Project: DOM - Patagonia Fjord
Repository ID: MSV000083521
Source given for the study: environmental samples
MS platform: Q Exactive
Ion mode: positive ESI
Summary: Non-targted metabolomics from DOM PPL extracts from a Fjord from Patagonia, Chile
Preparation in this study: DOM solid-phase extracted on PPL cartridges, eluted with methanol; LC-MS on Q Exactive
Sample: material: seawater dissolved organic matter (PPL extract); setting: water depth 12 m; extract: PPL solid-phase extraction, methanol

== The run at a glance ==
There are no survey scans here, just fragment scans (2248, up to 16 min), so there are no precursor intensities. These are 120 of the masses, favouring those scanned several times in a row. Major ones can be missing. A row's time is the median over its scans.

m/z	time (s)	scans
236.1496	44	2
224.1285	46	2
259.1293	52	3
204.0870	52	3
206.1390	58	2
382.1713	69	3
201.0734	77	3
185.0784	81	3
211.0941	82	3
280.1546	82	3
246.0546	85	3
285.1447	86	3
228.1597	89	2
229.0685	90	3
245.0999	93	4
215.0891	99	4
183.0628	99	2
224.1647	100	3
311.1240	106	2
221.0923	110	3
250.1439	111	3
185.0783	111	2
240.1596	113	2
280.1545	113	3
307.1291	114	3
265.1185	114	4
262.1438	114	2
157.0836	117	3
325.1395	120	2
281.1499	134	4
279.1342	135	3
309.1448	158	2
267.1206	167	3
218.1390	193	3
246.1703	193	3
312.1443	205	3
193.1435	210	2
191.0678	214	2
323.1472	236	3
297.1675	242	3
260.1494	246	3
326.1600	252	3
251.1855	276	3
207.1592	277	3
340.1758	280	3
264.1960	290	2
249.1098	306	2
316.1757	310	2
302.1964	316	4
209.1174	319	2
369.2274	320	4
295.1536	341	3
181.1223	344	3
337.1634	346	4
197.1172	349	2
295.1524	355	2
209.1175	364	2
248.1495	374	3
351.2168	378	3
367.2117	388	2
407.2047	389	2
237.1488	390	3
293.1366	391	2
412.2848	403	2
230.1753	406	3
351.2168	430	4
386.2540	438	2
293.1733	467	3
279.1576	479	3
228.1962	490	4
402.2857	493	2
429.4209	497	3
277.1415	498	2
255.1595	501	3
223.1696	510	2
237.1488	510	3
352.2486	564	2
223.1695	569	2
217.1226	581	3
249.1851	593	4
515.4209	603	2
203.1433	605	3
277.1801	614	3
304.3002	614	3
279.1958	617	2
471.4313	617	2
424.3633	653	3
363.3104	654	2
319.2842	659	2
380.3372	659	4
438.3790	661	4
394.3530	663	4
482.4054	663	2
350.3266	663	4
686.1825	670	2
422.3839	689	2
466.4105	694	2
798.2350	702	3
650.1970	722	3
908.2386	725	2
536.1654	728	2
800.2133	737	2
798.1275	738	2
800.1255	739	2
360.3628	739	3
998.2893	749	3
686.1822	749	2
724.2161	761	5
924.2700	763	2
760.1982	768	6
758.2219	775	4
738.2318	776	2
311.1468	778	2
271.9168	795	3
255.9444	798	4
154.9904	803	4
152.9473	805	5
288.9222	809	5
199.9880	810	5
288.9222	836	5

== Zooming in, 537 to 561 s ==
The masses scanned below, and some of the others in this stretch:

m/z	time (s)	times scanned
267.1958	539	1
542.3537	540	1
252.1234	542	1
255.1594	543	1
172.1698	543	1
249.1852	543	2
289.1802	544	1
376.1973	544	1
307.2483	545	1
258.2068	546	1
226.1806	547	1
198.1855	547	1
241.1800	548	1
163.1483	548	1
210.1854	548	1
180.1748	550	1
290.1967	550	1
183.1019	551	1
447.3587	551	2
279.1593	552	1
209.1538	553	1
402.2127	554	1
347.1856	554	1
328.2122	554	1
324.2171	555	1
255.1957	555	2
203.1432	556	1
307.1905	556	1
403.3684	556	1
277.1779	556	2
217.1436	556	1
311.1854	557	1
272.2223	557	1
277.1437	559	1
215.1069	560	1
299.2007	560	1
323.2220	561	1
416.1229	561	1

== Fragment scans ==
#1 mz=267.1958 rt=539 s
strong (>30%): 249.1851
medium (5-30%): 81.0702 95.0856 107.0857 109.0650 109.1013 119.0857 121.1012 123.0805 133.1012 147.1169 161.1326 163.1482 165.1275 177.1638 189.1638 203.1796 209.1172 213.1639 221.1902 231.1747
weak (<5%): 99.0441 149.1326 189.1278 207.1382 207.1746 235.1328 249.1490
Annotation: Assigned product ions: 249.1851 C16H25O2+, 203.1796 C15H23+, 189.1638 C14H21+, 163.1482 C12H19+. Ion C16H27O3+, likely [M+H]+ of C16H26O3; structure open. (p = 0.94)

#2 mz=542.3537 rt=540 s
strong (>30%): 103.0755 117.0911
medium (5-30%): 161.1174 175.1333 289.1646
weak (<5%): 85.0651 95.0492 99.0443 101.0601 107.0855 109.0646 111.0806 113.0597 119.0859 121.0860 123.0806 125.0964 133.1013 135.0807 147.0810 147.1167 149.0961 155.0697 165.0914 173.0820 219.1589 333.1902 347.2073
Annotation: Assigned ions: 117.0911 C6H13O2+, 103.0755 C5H11O2+. Ion C25H52NO11+, likely [M+NH4]+ of C25H48O11; structure open. (p = 0.93)

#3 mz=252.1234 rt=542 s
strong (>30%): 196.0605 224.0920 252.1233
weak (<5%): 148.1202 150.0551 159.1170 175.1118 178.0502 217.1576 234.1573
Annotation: Fragment formulas: 224.0920 C11H14NO4+, 196.0605 C9H10NO4+. Composition C13H18NO4+; not identified further. (p = 1.00) Likely class: Pyridines and derivatives.

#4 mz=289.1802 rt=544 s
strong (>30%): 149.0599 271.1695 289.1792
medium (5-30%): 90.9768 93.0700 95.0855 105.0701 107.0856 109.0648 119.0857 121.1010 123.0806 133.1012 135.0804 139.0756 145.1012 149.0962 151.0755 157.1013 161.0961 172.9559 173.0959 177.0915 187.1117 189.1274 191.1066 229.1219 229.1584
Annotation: Assigned ions: 271.1695 C18H23O2+, 191.1066 C12H15O2+, 151.0755 C9H11O2+, 149.0599 C9H9O2+. Composition C18H25O3+; not identified further. (p = 1.00)

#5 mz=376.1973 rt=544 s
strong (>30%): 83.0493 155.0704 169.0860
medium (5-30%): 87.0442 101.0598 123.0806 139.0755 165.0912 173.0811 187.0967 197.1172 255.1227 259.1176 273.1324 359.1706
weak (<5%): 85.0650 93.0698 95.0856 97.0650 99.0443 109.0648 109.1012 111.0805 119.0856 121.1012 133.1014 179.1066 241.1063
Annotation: Fragments: 169.0860 C9H13O3+, 155.0704 C8H11O3+, 87.0442 C4H7O2+, 83.0493 C5H7O+. Ion C17H30NO8+, likely [M+NH4]+ of C17H26O8; structure open. (p = 0.97). Likely class: Carboxylic acids and derivatives.
Ranked candidates for C17H26O8 [M+NH4]+:
  CC1CCC(=O)OC(C)CC(=O)OC(C)CC(=O)OC(C)CC(=O)O1 (in silico) 0.16
  something else 0.84

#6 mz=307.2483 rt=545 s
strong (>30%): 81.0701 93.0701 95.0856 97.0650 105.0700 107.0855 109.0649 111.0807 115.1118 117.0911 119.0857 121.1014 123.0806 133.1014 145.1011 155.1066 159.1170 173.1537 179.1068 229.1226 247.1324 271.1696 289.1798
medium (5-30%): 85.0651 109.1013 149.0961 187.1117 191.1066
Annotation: Fragments: 173.1537 C10H21O2+, 117.0911 C6H13O2+, 115.1118 C7H15O+. Ion C16H35O5+, likely [M+H]+ of C16H34O5; structure open. (p = 0.92).
Ranked candidates for C16H34O5 [M+H]+:
  CCCCOCC(C)OCC(C)OCC(C)OCC(C)O 0.09
  2-[2-[2-(2-butoxypropoxy)propoxy]propoxy]propan-1-ol, CCCCOC(C)COC(C)COC(C)COC(C)CO 0.04
  something else 0.87

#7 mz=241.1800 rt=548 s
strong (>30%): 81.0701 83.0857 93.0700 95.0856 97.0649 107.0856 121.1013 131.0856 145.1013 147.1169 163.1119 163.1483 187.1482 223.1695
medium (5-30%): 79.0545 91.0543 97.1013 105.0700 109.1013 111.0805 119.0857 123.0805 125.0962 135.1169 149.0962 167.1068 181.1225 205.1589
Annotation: Assigned ions: 223.1695 C14H23O2+, 187.1482 C14H19+, 147.1169 C11H15+. Ion C14H25O3+, likely [M+H]+ of C14H24O3; structure open. (p = 0.79)

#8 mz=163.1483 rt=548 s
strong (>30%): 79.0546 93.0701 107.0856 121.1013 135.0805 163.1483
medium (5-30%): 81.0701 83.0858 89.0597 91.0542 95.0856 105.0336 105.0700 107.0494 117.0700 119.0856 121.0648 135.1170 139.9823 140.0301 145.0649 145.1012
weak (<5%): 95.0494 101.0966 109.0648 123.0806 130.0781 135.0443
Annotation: Assigned product ions: 107.0856 C8H11+, 93.0701 C7H9+, 79.0546 C6H7+. Composition C12H19+; not identified further. (p = 1.00)

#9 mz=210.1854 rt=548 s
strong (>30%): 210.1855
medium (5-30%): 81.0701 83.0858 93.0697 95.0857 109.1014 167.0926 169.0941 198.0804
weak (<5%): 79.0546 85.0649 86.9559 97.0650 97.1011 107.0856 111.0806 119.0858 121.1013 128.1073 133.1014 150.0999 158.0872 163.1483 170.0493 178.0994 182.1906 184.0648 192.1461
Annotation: Assigned ions: 95.0857 C7H11+, 81.0701 C6H9+. Composition C13H24NO+; not identified further. (p = 1.00)

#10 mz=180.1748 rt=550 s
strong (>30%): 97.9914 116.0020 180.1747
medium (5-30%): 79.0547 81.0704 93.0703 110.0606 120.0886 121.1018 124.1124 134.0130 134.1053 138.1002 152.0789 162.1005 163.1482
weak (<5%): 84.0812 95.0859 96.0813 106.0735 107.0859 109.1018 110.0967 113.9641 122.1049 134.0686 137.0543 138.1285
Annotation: Composition C12H22N+; not identified further. A better scan would help confirm this.

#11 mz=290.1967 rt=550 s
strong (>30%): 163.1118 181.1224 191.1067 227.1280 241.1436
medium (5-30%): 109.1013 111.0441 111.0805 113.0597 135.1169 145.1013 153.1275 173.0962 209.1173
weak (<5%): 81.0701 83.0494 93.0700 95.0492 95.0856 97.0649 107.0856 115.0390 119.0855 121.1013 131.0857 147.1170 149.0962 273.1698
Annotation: Fragment formulas: 227.1280 C12H19O4+, 209.1173 C12H17O3+, 191.1067 C12H15O2+, 181.1224 C11H17O2+, 163.1118 C11H15O+, 111.0441 C6H7O2+. Level 3: related to the [M+NH4]+ ion of 4-Oxododecanedioic acid, O=C(O)CCCCCCCC(=O)CCC(=O)O, with +C2H4 (+28.0313 Da). 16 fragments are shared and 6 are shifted. Likely C14H24O5, observed as [M+NH4]+. Treat the relationship as a lead only.

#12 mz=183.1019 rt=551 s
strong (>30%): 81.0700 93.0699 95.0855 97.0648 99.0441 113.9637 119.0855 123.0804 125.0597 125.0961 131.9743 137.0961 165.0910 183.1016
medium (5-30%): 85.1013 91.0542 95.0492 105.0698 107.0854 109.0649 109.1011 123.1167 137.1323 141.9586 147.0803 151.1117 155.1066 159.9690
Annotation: Ion C10H15O3+, likely [M+H]+ of C10H14O3; structure open. (p = 0.79)

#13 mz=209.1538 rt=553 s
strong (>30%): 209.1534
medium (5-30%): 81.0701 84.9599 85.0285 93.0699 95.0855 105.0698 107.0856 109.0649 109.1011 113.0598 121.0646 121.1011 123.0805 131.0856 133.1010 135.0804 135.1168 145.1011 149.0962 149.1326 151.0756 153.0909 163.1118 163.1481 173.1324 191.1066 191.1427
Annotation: Assigned ions: 163.1118 C11H15O+, 149.0962 C10H13O+, 109.0649 C7H9O+, 107.0856 C8H11+. Composition C13H21O2+; not identified further. (p = 1.00)

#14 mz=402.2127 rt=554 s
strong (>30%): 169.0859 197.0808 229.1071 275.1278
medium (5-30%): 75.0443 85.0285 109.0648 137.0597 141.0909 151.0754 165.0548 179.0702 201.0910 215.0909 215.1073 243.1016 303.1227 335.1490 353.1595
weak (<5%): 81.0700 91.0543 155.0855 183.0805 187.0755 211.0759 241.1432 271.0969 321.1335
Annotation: Assigned ions: 275.1278 C16H19O4+, 229.1071 C11H17O5+. Ion C19H32NO8+, likely [M+NH4]+ of C19H28O8; structure open. (p = 0.99)

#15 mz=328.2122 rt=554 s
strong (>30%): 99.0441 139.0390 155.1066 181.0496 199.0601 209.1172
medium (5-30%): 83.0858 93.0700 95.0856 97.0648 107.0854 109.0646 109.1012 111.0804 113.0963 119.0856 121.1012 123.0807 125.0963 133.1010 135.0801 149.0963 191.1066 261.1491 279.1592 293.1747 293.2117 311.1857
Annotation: Ion C17H30NO5+, likely [M+NH4]+ of C17H26O5; structure open. A better scan would help confirm this. (p = 0.88)

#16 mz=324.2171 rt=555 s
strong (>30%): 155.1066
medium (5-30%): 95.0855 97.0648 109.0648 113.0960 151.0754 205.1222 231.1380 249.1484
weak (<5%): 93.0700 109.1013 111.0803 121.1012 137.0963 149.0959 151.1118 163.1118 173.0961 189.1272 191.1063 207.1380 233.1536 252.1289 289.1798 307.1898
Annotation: Assigned ions: 155.1066 C9H15O2+, 113.0960 C7H13O+. Composition C18H30NO4+; not identified further. (p = 1.00)

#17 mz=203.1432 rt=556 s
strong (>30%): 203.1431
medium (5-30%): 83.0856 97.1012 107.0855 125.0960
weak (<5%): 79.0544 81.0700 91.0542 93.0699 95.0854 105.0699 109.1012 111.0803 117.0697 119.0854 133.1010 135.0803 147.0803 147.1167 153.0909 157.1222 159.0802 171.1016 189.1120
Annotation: Assigned ions: 135.0803 C9H11O+, 125.0960 C8H13O+, 107.0855 C8H11+, 97.1012 C7H13+, 83.0856 C6H11+, 79.0544 C6H7+. Composition C14H19O+; not identified further. (p = 0.99)

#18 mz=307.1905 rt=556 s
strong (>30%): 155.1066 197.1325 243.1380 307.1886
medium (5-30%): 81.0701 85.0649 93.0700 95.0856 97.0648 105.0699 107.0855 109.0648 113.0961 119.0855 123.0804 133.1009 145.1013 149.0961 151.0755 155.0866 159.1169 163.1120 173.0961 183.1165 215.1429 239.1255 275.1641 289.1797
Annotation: Peaks explained: 289.1797 C18H25O3+, 243.1380 C16H19O2+, 197.1325 C15H17+, 155.1066 C9H15O2+. Composition C18H27O4+; not identified further. (p = 0.99)

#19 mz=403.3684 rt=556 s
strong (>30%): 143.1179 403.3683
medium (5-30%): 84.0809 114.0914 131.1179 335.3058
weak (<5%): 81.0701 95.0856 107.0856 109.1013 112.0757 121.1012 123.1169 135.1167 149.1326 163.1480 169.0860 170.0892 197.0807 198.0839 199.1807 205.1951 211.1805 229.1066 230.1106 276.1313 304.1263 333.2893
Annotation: Assigned product ions: 335.3058 C21H39N2O+, 143.1179 C7H15N2O+. Ion C26H47N2O+, likely [M+H]+ of C26H46N2O; structure open. (p = 0.93). Likely class: Prenol lipids.
Ranked candidates for C26H46N2O [M+H]+:
  CC(=O)NCCCCNCC=C(C)CCC=C(C)CCC=C(C)CCC=C(C)C (in silico) 0.10
  C=C1CCC2C(C)(C)CCCC2(C)C1CCC(C)=CCNCCCCNC(C)=O (in silico) 0.03
  something else 0.87

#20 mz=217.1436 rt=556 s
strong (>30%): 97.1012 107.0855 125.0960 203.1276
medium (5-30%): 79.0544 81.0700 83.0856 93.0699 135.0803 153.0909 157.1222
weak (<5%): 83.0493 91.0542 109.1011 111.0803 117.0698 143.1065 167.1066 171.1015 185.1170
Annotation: Fragment formulas: 203.1276 C10H19O4+, 125.0960 C8H13O+, 97.1012 C7H13+. Likely Dimethyl azelate, COC(=O)CCCCCCCC(=O)OC (C11H20O4, [M+H]+). (p = 0.71). Likely class: Fatty Acyls.
Ranked candidates for C11H20O4 [M+H]+:
  Dimethyl azelate, COC(=O)CCCCCCCC(=O)OC 0.71
  10-Methoxy-10-oxodecanoic acid, COC(=O)CCCCCCCCC(=O)O 0.04
  something else 0.25

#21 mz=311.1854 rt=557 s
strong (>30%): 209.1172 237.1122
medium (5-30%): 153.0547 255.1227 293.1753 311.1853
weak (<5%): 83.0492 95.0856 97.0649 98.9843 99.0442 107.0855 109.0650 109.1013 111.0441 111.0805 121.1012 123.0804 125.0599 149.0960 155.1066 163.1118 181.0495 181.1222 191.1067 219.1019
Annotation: Appears at about the same time as scan 15, and the two masses fit one molecule, C17H26O5, as [M+NH4]+ there and [M+H]+ here. That would make the ion C17H27O5+.

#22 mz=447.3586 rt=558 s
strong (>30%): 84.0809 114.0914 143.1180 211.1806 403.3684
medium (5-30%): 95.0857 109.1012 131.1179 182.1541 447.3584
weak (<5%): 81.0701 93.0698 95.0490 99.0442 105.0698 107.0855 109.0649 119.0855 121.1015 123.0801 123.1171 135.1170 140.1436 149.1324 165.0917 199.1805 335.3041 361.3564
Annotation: Fragments: 403.3684 C26H47N2O+, 143.1180 C7H15N2O+. Ion C27H47N2O3+, likely [M+H]+ of C27H46N2O3; structure open. (p = 0.91)

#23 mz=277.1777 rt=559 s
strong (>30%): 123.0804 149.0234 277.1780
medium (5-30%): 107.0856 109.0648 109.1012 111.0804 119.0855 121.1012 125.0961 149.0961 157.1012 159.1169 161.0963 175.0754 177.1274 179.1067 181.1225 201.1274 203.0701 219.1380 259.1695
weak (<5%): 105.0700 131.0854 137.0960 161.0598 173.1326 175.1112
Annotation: Fragment formulas: 179.1067 C11H15O2+, 159.1169 C12H15+, 125.0961 C8H13O+. Best ion formula, uncertain: C15H26NaO3+.

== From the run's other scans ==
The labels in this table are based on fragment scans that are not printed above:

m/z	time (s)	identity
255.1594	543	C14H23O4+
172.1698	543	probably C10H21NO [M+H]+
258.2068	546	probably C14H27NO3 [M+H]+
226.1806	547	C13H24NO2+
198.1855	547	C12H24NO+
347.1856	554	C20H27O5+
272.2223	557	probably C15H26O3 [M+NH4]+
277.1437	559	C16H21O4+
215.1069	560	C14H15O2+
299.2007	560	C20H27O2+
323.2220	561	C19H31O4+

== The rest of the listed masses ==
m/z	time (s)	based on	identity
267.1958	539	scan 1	probably C16H26O3 [M+H]+
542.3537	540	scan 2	probably C25H48O11 [M+NH4]+
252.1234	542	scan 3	C13H18NO4+
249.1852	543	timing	probably [M+H-H2O]+ of the molecule that gives 267.1958 (C16H26O3)
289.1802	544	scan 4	C18H25O3+
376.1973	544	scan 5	probably C17H26O8 [M+NH4]+
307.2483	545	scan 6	probably C16H34O5 [M+H]+
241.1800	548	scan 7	probably C14H24O3 [M+H]+
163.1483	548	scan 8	C12H19+
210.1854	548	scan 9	C13H24NO+
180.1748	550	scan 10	probably C12H22N+
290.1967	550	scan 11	probably C14H24O5 [M+NH4]+
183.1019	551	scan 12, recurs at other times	probably C10H14O3 [M+H]+ (perhaps background, or a peak's tail)
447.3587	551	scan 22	probably C27H46N2O3 [M+H]+
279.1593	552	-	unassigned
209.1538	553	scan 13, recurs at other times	C13H21O2+ (perhaps background, or a peak's tail)
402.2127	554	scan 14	probably C19H28O8 [M+NH4]+
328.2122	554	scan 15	probably C17H26O5 [M+NH4]+
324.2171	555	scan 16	C18H30NO4+
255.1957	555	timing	probably [M+H]+ of the molecule that gives 272.2223 (C15H26O3)
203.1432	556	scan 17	C14H19O+
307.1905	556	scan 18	C18H27O4+
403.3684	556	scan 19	probably C26H46N2O [M+H]+
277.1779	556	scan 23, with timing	probably [M+Na]+ of the molecule that gives 272.2223 (C15H26O3)
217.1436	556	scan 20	likely Dimethyl azelate, C11H20O4 [M+H]+
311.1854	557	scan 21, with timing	probably [M+H]+ of the molecule that gives 328.2122 (C17H26O5)
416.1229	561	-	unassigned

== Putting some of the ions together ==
- At 539 s, 2 masses probably come from one molecule, C16H26O3: 267.1958 [M+H]+ and 249.1852 [M+H-H2O]+.
- At 554 s, 2 masses probably come from one molecule, C17H26O5: 328.2122 [M+NH4]+ and 311.1854 [M+H]+.
- At 557 s, 3 masses probably come from one molecule, C15H26O3: 272.2223 [M+NH4]+, 255.1957 [M+H]+ and 277.1779 [M+Na]+.